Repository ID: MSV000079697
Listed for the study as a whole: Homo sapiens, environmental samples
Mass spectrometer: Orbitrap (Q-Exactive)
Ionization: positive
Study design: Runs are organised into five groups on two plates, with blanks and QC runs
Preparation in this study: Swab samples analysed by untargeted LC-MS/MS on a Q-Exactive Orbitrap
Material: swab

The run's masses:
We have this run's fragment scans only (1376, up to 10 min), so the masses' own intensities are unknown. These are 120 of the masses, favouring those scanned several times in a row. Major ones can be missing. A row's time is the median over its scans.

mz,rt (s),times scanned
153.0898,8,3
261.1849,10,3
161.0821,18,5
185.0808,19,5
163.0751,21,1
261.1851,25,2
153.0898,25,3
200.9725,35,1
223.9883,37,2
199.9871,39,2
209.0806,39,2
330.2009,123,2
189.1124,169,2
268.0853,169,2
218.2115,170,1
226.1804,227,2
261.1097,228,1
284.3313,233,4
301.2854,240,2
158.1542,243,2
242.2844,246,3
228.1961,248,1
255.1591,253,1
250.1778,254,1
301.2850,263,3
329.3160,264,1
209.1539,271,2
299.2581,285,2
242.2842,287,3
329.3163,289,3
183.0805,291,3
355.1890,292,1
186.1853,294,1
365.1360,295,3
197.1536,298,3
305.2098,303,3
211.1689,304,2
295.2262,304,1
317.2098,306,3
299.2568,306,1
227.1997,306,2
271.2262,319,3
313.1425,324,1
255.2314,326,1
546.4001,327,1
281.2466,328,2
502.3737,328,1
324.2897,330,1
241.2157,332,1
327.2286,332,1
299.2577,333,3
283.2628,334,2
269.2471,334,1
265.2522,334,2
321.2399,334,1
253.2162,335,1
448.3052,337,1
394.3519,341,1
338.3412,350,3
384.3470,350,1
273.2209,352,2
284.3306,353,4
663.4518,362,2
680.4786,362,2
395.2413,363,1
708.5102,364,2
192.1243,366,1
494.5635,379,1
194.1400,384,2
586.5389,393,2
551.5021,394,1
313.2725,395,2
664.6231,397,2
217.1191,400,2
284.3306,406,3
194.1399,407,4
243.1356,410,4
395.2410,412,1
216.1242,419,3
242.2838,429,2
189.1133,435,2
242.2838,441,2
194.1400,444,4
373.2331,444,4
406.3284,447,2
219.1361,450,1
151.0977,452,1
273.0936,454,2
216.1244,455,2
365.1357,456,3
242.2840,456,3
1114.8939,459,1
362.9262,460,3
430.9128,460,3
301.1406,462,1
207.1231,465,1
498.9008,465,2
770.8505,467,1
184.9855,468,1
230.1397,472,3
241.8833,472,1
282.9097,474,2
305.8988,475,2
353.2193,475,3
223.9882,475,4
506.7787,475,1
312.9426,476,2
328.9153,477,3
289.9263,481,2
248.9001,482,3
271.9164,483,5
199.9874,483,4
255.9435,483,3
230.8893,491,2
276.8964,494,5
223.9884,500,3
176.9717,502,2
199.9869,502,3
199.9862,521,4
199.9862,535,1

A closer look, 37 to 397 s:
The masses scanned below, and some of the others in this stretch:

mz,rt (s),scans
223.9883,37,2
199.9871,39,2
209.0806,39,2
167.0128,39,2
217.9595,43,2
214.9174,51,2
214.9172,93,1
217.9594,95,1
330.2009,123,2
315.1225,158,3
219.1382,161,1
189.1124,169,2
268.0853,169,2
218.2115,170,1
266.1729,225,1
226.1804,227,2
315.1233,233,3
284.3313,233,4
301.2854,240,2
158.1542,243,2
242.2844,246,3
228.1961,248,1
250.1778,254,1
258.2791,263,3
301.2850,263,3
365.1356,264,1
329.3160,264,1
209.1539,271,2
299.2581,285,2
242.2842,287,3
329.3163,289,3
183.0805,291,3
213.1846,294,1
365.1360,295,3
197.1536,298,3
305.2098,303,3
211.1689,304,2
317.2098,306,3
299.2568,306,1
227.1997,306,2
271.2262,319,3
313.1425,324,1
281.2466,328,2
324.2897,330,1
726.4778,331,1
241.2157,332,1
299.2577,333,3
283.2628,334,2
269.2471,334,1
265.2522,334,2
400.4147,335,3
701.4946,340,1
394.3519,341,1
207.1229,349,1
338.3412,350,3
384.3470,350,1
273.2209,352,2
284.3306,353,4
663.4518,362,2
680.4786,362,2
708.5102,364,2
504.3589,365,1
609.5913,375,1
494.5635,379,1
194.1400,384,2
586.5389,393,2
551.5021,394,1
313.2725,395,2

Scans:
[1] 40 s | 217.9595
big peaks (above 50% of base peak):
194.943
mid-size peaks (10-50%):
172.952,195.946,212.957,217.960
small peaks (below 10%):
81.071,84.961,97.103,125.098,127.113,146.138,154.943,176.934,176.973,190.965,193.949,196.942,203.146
Likely inorganic or metal-containing ion.

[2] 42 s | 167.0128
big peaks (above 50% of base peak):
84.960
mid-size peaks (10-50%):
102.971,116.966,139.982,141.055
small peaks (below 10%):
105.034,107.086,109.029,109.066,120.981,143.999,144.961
Likely inorganic or metal-containing ion.

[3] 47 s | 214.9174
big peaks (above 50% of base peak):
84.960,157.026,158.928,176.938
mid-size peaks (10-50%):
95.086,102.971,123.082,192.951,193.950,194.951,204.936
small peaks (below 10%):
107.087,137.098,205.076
Likely inorganic or metal-containing ion.

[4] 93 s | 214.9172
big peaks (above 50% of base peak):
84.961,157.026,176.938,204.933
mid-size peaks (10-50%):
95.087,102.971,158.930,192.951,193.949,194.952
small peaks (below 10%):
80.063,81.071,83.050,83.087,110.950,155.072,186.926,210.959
Likely inorganic or metal-containing ion.

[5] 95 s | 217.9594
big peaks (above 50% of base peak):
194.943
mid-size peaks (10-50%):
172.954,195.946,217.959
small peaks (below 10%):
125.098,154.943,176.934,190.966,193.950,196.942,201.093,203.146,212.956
Likely inorganic or metal-containing ion.

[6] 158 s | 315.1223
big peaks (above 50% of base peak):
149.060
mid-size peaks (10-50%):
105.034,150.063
Likely Diethylene glycol dibenzoate, O=C(OCCOCCOC(=O)c1ccccc1)c1ccccc1 or a close isomer (C18H18O5, [M+H]+).
Ranked candidates for C18H18O5 [M+H]+: Diethylene glycol dibenzoate, O=C(OCCOCCOC(=O)c1ccccc1)c1ccccc1: 0.42; not listed: 0.58
Assigned peaks: 105.034 = C7H5O+; 149.060 = C9H9O2+

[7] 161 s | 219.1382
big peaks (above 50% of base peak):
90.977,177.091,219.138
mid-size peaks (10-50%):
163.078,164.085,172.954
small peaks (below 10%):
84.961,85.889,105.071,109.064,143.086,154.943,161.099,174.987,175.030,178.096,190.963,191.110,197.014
Composition C14H19O2+; not identified further. This scan alone may not settle the call.

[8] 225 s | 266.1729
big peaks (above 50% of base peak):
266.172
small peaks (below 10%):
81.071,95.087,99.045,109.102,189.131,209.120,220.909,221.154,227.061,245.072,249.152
Tentative composition C13H25NNaO3+. Another ion of the same compound would help confirm this.

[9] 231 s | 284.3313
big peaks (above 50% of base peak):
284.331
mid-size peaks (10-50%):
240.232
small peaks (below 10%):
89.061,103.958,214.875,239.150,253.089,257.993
Tentative composition C19H42N+. This scan alone may not settle the call.

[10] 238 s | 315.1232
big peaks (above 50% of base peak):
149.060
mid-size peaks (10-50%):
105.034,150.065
Likely Diethylene glycol dibenzoate, O=C(OCCOCCOC(=O)c1ccccc1)c1ccccc1 or a close isomer (C18H18O5, [M+H]+).
Ranked candidates for C18H18O5 [M+H]+: Diethylene glycol dibenzoate, O=C(OCCOCCOC(=O)c1ccccc1)c1ccccc1: 0.42; not listed: 0.58
Assigned peaks: 105.034 = C7H5O+; 149.060 = C9H9O2+

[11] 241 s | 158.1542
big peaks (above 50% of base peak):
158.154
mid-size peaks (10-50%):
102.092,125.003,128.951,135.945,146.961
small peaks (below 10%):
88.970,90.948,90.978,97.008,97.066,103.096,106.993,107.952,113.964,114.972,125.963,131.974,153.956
Tentative composition C9H20NO+.

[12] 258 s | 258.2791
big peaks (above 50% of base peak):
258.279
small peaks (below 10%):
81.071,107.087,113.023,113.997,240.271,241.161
Tentative composition C16H36NO+.

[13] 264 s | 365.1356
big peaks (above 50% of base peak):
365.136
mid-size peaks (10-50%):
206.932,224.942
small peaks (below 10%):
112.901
Composition C20H22NaO5+; not identified further. Another ion of the same compound would help confirm this.

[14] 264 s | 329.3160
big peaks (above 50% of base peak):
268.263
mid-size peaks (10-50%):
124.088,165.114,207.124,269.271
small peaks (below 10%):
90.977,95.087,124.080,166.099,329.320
Likely formula C19H40N2O2 ([M+H]+, ion C19H41N2O2+).
Ranked candidates for C19H40N2O2 [M+H]+: N,N-dimethyl-3-(tetradecanoylamino)propan-1-amine oxide, CCCCCCCCCCCCCC(=O)NCCC[N+](C)(C)[O-]: 0.42; not listed: 0.58
Assigned peaks: 95.087 = C7H11+; 268.263 = C17H34NO+ (C2H7NO lost); 329.320 = C19H41N2O2+ (precursor)

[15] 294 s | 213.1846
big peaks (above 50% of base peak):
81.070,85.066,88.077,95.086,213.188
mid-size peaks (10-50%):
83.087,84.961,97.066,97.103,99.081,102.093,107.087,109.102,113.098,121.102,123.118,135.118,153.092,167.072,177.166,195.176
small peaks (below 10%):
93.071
Mass differences fit H2O to 195.176. Small ions: 109.102 C8H13+, 99.081 C6H11O+, 95.086 C7H11+, 81.070 C6H9+.

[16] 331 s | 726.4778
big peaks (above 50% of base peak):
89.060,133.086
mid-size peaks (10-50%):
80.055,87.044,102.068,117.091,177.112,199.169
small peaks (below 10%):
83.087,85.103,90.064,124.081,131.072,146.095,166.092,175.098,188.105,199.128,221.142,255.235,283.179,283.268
Small ions: 89.060 C4H9O2+, 87.044 C4H7O2+.

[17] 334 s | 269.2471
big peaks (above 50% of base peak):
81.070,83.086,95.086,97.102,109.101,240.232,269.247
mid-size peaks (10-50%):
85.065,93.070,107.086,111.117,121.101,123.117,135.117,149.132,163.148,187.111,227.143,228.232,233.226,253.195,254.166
Likely formula C17H32O2 ([M+H]+, ion C17H33O2+).
Assigned peaks: 81.070 = C6H9+; 83.086 = C6H11+; 85.065 = C5H9O+; 93.070 = C7H9+; 95.086 = C7H11+; 97.102 = C7H13+; 107.086 = C8H11+; 109.101 = C8H13+; 111.117 = C8H15+; 121.101 = C9H13+; 123.117 = C9H15+; 135.117 = C10H15+; 269.247 = C17H33O2+ (precursor)

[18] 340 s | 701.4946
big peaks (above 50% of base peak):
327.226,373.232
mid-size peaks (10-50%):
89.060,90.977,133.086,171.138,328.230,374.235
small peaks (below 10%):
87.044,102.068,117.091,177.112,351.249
Small ions: 89.060 C4H9O2+, 87.044 C4H7O2+.

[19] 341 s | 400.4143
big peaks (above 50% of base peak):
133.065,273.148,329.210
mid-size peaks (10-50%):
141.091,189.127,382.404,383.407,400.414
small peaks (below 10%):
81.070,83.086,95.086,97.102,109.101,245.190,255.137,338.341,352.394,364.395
Tentative composition C25H54NO2+. Some main peaks are unassigned, so the spectrum may be mixed.

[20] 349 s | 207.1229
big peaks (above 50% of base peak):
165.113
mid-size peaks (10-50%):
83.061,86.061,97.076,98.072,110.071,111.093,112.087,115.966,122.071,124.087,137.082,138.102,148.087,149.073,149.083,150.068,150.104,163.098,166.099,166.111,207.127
Tentative composition C10H15N4O+. This scan alone may not settle the call.
Assigned peaks: 83.061 = C4H7N2+; 86.061 = C4H8NO+; 97.076 = C5H9N2+; 98.072 = C4H8N3+; 110.071 = C5H8N3+ (C5H7NO lost); 112.087 = C5H10N3+ (C5H5NO lost); 122.071 = C6H8N3+ (C4H7NO lost); 124.087 = C6H10N3+ (C4H5NO lost); 137.082 = C6H9N4+ (C4H6O lost); 138.102 = C7H12N3+ (C3H3NO lost); 148.087 = C8H10N3+ (C2H5NO lost); 149.083 = C7H9N4+ (C3H6O lost); 163.098 = C8H11N4+ (C2H4O lost); 165.113 = C8H13N4+ (C2H2O lost); 166.099 = C8H12N3O+ (C2H3N lost); 166.111 = C9H14N2O+•; 207.127 = C10H15N4O+ (precursor)

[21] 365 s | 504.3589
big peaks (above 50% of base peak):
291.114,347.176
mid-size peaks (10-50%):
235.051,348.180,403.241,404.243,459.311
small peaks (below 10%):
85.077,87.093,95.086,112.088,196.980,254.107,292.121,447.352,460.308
Tentative formulas, best first: C32H46N3O2+ 0.19.

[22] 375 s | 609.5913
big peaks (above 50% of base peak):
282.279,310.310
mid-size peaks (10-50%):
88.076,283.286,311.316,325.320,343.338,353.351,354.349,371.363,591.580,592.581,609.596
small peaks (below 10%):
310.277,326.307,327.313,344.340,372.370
Composition C38H77N2O3+; not identified further. This scan alone may not settle the call.

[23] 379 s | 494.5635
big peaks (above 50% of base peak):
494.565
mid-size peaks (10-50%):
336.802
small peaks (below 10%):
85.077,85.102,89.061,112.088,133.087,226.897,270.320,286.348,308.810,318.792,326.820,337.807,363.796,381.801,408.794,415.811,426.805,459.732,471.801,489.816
Likely inorganic or metal-containing ion.

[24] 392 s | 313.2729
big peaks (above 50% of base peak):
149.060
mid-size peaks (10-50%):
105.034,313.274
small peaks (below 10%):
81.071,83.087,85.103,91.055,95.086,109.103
Tentative composition C19H37O3+. May be an in-source fragment.

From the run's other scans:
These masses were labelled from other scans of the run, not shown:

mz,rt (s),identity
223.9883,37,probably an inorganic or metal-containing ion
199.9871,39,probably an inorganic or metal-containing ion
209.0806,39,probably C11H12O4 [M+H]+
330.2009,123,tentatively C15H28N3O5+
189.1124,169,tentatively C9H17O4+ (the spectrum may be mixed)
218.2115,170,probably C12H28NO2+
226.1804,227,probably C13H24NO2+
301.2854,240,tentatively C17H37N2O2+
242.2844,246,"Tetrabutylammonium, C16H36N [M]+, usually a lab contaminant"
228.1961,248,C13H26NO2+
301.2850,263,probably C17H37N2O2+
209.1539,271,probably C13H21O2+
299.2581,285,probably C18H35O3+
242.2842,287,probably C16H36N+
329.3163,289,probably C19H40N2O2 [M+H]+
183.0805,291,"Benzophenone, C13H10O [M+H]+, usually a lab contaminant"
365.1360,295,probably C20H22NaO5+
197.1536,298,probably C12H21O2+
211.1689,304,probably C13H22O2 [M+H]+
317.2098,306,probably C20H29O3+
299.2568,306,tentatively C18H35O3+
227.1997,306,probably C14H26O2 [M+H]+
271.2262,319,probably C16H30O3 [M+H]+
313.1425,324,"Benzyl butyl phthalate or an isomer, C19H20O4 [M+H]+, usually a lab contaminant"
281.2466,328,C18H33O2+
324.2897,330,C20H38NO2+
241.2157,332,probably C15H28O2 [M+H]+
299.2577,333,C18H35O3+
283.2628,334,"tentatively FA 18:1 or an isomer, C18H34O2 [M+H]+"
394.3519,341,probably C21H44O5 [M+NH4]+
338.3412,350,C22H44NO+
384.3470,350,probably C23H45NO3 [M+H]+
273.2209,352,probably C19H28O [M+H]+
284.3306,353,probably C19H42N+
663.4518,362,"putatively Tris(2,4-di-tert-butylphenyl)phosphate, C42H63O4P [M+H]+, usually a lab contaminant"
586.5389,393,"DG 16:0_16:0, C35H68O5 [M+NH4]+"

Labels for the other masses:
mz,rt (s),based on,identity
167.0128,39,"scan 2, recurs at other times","probably an inorganic or metal-containing ion (perhaps background, or a peak's tail)"
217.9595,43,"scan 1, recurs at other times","probably an inorganic or metal-containing ion (perhaps background, or a peak's tail)"
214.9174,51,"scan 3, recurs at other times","probably an inorganic or metal-containing ion (perhaps background, or a peak's tail)"
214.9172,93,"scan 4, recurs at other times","probably an inorganic or metal-containing ion (perhaps background, or a peak's tail)"
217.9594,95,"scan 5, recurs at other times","probably an inorganic or metal-containing ion (perhaps background, or a peak's tail)"
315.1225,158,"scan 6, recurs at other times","likely Diethylene glycol dibenzoate or an isomer, C18H18O5 [M+H]+, usually a lab contaminant (perhaps background, or a peak's tail)"
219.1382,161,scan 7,probably C14H19O2+
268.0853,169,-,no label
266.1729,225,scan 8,tentatively C13H25NNaO3+
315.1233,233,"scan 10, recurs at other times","likely Diethylene glycol dibenzoate or an isomer, C18H18O5 [M+H]+, usually a lab contaminant (perhaps background, or a peak's tail)"
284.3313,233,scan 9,tentatively C19H42N+
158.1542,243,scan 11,tentatively C9H20NO+
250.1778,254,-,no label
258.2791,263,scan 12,tentatively C16H36NO+
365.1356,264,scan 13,probably C20H22NaO5+
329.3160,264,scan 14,probably C19H40N2O2 [M+H]+
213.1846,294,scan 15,no label
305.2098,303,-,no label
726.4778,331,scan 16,no label
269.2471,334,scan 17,probably C17H32O2 [M+H]+
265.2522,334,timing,probably [M+H-H2O]+ of the molecule that gives 283.2628 (tentatively FA 18:1 or an isomer)
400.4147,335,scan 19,tentatively C25H54NO2+ (the spectrum may be mixed)
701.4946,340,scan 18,no label
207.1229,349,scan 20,tentatively C10H15N4O+
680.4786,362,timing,"probably [M+NH4]+ of the molecule that gives 663.4518 (putatively Tris(2,4-di-tert-butylphenyl)phosphate), usually a lab contaminant"
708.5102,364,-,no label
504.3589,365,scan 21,no label
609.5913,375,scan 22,probably C38H77N2O3+
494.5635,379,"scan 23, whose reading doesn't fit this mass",no label
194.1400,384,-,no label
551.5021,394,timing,probably [M+H-H2O]+ of the molecule that gives 586.5389 (DG 16:0_16:0)
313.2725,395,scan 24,tentatively C19H37O3+

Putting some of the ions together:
- At 334 s, 2 masses probably come from one molecule, tentatively FA 18:1 or an isomer (C18H34O2): 283.2628 [M+H]+ and 265.2522 [M+H-H2O]+.
- At 362 s, 2 masses probably come from one molecule, putatively Tris(2,4-di-tert-butylphenyl)phosphate (C42H63O4P), usually a lab contaminant: 663.4518 [M+H]+ and 680.4786 [M+NH4]+.
- At 393 s, 2 masses probably come from one molecule, DG 16:0_16:0 (C35H68O5): 586.5389 [M+NH4]+ and 551.5021 [M+H-H2O]+.